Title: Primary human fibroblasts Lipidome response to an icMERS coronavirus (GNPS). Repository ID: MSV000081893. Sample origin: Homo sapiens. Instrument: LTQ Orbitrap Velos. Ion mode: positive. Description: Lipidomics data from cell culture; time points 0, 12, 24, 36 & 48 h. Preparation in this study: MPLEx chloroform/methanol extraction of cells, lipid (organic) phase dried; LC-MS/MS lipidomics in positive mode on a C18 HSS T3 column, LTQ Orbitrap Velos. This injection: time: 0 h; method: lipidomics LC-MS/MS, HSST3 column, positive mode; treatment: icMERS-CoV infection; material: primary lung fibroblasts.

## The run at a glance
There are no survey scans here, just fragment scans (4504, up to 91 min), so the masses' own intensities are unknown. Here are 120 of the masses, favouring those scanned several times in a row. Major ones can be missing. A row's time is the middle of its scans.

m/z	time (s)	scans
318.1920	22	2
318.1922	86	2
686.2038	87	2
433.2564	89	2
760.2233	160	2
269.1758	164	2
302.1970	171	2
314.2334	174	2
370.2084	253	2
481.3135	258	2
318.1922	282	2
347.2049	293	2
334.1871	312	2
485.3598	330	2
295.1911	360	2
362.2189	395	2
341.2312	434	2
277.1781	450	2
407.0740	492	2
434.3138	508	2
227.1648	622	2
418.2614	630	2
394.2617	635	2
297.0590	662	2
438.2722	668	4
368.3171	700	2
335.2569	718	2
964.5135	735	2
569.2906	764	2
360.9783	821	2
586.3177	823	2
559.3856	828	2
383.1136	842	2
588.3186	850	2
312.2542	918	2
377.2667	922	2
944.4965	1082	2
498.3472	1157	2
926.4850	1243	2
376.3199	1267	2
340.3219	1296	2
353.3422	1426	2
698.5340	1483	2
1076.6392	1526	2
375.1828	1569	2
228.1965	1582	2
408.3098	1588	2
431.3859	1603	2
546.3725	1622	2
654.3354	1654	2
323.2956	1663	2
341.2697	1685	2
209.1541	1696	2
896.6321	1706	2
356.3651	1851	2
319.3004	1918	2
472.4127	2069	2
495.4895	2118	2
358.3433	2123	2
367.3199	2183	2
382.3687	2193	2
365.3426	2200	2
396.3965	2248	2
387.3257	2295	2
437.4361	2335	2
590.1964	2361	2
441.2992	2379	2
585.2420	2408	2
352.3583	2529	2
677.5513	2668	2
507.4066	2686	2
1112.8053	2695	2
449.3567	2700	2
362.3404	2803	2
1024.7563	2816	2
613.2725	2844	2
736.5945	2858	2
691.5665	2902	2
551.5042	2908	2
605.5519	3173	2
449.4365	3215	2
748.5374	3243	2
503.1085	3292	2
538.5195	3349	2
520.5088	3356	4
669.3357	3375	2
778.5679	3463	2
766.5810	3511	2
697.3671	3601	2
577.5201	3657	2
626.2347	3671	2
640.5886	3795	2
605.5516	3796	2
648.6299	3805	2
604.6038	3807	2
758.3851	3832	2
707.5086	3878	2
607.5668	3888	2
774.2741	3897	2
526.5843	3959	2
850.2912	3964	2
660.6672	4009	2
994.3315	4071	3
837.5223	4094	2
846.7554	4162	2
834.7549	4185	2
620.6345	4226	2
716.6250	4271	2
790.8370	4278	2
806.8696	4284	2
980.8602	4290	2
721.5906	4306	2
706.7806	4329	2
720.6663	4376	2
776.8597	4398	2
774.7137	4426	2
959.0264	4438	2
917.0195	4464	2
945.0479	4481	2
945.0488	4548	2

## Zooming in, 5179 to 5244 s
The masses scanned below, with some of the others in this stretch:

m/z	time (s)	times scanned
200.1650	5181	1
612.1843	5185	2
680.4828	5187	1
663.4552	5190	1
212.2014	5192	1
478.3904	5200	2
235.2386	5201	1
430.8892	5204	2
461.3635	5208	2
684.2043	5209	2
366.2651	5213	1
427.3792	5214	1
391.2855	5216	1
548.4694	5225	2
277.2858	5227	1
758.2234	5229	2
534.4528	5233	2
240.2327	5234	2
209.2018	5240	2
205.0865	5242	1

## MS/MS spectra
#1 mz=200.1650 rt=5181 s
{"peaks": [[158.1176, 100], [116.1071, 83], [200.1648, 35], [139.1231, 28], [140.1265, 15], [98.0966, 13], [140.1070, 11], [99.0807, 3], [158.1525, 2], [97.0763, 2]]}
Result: Ion C11H22NO2+, likely [M+H]+ of C11H21NO2; structure open. Estimated probability 0.74.
Peak formulas, by exact mass: 200.1648 C11H22NO2+ precursor; 158.1176 C8H16NO2+; 140.1070 C8H14NO+; 116.1071 C6H14NO+; 98.0966 C6H12N+

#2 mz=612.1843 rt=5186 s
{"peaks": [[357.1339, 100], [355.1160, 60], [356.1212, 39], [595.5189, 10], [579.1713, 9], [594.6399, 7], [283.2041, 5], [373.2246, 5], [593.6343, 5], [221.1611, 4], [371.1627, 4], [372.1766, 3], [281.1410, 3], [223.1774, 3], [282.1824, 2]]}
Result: Likely siloxane background ion. A better scan would help confirm this. Estimated probability 0.93.

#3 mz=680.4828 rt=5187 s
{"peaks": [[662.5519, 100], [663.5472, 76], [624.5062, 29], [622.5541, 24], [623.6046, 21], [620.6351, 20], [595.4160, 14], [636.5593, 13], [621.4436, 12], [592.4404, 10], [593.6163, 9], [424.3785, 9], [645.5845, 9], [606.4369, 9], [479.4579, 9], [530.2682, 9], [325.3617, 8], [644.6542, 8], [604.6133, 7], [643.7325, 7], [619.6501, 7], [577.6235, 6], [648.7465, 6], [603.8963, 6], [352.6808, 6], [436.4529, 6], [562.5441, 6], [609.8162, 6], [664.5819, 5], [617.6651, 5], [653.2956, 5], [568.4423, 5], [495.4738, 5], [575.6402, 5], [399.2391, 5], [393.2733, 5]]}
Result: Ion formula probably C42H67NO4P+. This ion alone may not settle the call. Some main peaks are unassigned, so the spectrum may be mixed.

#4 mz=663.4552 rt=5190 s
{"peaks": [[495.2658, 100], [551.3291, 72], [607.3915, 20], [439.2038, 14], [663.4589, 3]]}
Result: Likely Tris(2,4-di-tert-butylphenyl)phosphate, CC(C)(C)c1ccc(OP(=O)(Oc2ccc(C(C)(C)C)cc2C(C)(C)C)Oc2ccc(C(C)(C)C)cc2C(C)(C)C)c(C(C)(C)C)c1 or a close isomer (C42H63O4P, [M+H]+). Estimated probability 0.75. Likely class: Organic phosphoric acids and derivatives.
Structure candidates for C42H63O4P [M+H]+, most likely first: Tris(2,4-di-tert-butylphenyl)phosphate, CC(C)(C)c1ccc(OP(=O)(Oc2ccc(C(C)(C)C)cc2C(C)(C)C)Oc2ccc(C(C)(C)C)cc2C(C)(C)C)c(C(C)(C)C)c1: 0.49; tris(3,5-ditert-butylphenyl) phosphate, CC(C)(C)c1cc(OP(=O)(Oc2cc(C(C)(C)C)cc(C(C)(C)C)c2)Oc2cc(C(C)(C)C)cc(C(C)(C)C)c2)cc(C(C)(C)C)c1: 0.04; something else: 0.47
Peak formulas, by exact mass: 663.4589 C42H64O4P+ precursor; 607.3915 C38H56O4P+; 551.3291 C34H48O4P+; 495.2658 C30H40O4P+; 439.2038 C26H32O4P+

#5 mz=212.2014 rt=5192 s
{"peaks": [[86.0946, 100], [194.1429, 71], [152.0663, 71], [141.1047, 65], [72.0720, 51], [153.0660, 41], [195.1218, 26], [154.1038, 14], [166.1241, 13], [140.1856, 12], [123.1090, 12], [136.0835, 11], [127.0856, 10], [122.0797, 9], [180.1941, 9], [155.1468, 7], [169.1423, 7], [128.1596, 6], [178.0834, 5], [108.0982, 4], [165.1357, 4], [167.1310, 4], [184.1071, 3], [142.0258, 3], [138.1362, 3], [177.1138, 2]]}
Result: Ion formula probably C13H26NO+. Some main peaks are unassigned, so the spectrum may be mixed.

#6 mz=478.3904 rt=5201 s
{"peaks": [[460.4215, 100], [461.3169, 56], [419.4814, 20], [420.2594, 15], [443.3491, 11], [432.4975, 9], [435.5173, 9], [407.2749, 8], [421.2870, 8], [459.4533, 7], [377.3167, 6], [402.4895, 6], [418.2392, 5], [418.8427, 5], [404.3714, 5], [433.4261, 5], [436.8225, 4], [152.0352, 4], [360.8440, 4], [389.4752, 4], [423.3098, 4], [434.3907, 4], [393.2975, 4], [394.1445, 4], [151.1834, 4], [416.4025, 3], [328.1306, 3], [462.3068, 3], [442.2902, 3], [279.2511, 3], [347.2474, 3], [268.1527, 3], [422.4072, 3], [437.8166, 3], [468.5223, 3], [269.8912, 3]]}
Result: Ion formula probably C29H52NO4+. A better scan would help confirm this. Some main peaks are unassigned, so the spectrum may be mixed.

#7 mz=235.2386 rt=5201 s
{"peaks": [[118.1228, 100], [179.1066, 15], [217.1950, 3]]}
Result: Ion formula C12H31N2O2+; adduct and structure open. Estimated probability 0.97.
Peak formulas, by exact mass: 118.1228 C6H16NO+

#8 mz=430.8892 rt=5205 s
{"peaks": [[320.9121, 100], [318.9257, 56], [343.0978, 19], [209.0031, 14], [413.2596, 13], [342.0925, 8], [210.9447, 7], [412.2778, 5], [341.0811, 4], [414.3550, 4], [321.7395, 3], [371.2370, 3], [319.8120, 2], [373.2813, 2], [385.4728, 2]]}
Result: Likely inorganic or metal-containing ion. A better scan would help confirm this. Estimated probability 0.78.

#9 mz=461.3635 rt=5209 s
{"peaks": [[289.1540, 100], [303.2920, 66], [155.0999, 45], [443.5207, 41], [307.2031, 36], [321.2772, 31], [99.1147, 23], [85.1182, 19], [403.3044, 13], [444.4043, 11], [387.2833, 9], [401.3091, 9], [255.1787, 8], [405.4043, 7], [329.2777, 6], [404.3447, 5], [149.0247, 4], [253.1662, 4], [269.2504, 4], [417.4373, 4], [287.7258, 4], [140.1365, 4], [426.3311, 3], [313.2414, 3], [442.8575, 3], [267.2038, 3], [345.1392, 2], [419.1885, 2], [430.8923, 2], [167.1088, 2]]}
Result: Ion formula probably C29H49O4+. A better scan would help confirm this. Some main peaks are unassigned, so the spectrum may be mixed.

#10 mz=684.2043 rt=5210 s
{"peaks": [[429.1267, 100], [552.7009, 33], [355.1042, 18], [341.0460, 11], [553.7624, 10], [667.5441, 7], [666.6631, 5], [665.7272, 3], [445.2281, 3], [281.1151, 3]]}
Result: Likely siloxane background ion. A better scan would help confirm this. Estimated probability 0.93.

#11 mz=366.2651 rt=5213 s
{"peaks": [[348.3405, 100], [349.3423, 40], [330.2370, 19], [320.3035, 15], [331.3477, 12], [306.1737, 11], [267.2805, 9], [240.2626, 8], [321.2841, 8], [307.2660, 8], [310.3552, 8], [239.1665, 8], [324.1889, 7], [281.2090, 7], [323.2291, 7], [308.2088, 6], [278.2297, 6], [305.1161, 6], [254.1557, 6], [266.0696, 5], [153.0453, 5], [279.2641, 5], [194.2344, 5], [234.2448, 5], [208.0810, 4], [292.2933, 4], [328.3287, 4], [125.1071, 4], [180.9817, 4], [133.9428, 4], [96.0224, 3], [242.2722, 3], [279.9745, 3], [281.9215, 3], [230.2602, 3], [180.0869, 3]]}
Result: Ion formula probably C21H36NO4+. A better scan would help confirm this. Some main peaks are unassigned, so the spectrum may be mixed.

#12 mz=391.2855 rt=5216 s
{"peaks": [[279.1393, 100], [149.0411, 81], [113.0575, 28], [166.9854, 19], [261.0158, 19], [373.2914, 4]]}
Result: Ion formula probably C24H39O4+. A better scan would help confirm this. Some main peaks are unassigned, so the spectrum may be mixed.

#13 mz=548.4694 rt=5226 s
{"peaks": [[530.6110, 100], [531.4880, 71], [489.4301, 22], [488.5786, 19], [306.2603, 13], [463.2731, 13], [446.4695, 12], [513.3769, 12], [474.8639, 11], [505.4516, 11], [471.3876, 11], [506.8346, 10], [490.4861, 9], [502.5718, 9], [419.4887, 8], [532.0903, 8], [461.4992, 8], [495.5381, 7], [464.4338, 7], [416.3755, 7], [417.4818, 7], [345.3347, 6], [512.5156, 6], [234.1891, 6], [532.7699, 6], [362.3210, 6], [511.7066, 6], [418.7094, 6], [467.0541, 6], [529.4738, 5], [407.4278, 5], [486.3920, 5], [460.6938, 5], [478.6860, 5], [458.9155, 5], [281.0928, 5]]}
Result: Ion formula probably C34H62NO4+. A better scan would help confirm this.

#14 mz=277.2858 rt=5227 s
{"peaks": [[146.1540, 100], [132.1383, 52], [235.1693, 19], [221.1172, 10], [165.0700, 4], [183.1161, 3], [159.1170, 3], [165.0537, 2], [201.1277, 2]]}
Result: By mass alone: 146.1540 C8H20NO+, 132.1383 C7H18NO+.

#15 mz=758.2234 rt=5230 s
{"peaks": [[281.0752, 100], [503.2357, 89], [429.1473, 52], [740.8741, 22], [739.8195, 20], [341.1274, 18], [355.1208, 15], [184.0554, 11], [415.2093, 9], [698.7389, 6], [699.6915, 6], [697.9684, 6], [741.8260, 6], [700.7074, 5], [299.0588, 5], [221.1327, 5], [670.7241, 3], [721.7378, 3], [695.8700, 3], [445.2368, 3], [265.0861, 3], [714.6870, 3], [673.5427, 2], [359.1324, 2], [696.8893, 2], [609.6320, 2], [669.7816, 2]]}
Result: Likely siloxane background ion. A better scan would help confirm this. Estimated probability 0.93.

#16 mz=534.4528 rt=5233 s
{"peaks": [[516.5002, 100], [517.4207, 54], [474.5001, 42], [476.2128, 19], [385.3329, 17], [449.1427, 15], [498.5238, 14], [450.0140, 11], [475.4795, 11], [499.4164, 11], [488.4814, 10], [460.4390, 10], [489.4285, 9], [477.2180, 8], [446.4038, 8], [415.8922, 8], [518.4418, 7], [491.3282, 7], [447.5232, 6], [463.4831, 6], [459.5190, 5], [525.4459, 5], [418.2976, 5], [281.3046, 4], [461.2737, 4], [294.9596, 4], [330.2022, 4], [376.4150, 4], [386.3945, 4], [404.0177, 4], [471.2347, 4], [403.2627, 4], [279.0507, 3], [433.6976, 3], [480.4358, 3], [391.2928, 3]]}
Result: Ion formula probably C33H60NO4+.

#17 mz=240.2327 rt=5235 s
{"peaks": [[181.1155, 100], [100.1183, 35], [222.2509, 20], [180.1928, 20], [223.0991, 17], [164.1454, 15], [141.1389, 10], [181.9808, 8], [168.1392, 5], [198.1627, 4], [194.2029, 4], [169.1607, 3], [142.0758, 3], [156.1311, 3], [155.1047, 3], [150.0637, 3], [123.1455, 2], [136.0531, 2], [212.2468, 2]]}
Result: Ion formula probably C15H30NO+. Some main peaks are unassigned, so the spectrum may be mixed.

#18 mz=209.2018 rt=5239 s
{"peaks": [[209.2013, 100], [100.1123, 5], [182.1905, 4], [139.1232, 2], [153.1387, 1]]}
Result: Ion C13H25N2+, likely [M+H]+ of C13H24N2; structure open. Estimated probability 0.82.
Peak formulas, by exact mass: 209.2013 C13H25N2+ precursor; 182.1905 C12H24N+; 153.1387 C9H17N2+; 139.1232 C8H15N2+; 100.1123 C6H14N+

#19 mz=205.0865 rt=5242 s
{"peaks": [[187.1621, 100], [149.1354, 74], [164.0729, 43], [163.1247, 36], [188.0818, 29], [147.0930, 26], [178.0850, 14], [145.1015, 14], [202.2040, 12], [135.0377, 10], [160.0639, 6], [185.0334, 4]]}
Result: Ion formula probably C12H13O3+. A better scan would help confirm this. Some main peaks are unassigned, so the spectrum may be mixed.

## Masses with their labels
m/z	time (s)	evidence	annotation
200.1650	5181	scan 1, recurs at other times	probably C11H21NO2 [M+H]+ (perhaps background, or a peak's tail)
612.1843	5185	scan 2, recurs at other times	probably a siloxane background ion (perhaps background, or a peak's tail)
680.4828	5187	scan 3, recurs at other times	tentatively C42H67NO4P+ (the spectrum may be mixed) (perhaps background, or a peak's tail)
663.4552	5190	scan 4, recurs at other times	likely Tris(2,4-di-tert-butylphenyl)phosphate or an isomer, C42H63O4P [M+H]+, usually a lab contaminant (perhaps background, or a peak's tail)
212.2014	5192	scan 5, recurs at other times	tentatively C13H26NO+ (the spectrum may be mixed) (perhaps background, or a peak's tail)
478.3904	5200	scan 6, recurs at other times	tentatively C29H52NO4+ (the spectrum may be mixed) (perhaps background, or a peak's tail)
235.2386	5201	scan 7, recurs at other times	C12H31N2O2+ (perhaps background, or a peak's tail)
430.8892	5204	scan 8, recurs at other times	probably an inorganic or metal-containing ion (perhaps background, or a peak's tail)
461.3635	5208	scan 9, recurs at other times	tentatively C29H49O4+ (the spectrum may be mixed) (perhaps background, or a peak's tail)
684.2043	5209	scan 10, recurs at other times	probably a siloxane background ion (perhaps background, or a peak's tail)
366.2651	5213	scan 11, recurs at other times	tentatively C21H36NO4+ (the spectrum may be mixed) (perhaps background, or a peak's tail)
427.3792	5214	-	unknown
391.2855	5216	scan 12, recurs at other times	tentatively C24H39O4+ (the spectrum may be mixed) (perhaps background, or a peak's tail)
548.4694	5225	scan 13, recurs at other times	tentatively C34H62NO4+ (perhaps background, or a peak's tail)
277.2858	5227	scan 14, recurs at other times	unknown (perhaps background, or a peak's tail)
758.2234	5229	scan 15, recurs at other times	probably a siloxane background ion (perhaps background, or a peak's tail)
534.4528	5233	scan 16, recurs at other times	tentatively C33H60NO4+ (perhaps background, or a peak's tail)
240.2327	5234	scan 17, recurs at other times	tentatively C15H30NO+ (the spectrum may be mixed) (perhaps background, or a peak's tail)
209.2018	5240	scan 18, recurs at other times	probably C13H24N2 [M+H]+ (perhaps background, or a peak's tail)
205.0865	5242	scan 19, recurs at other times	tentatively C12H13O3+ (the spectrum may be mixed) (perhaps background, or a peak's tail)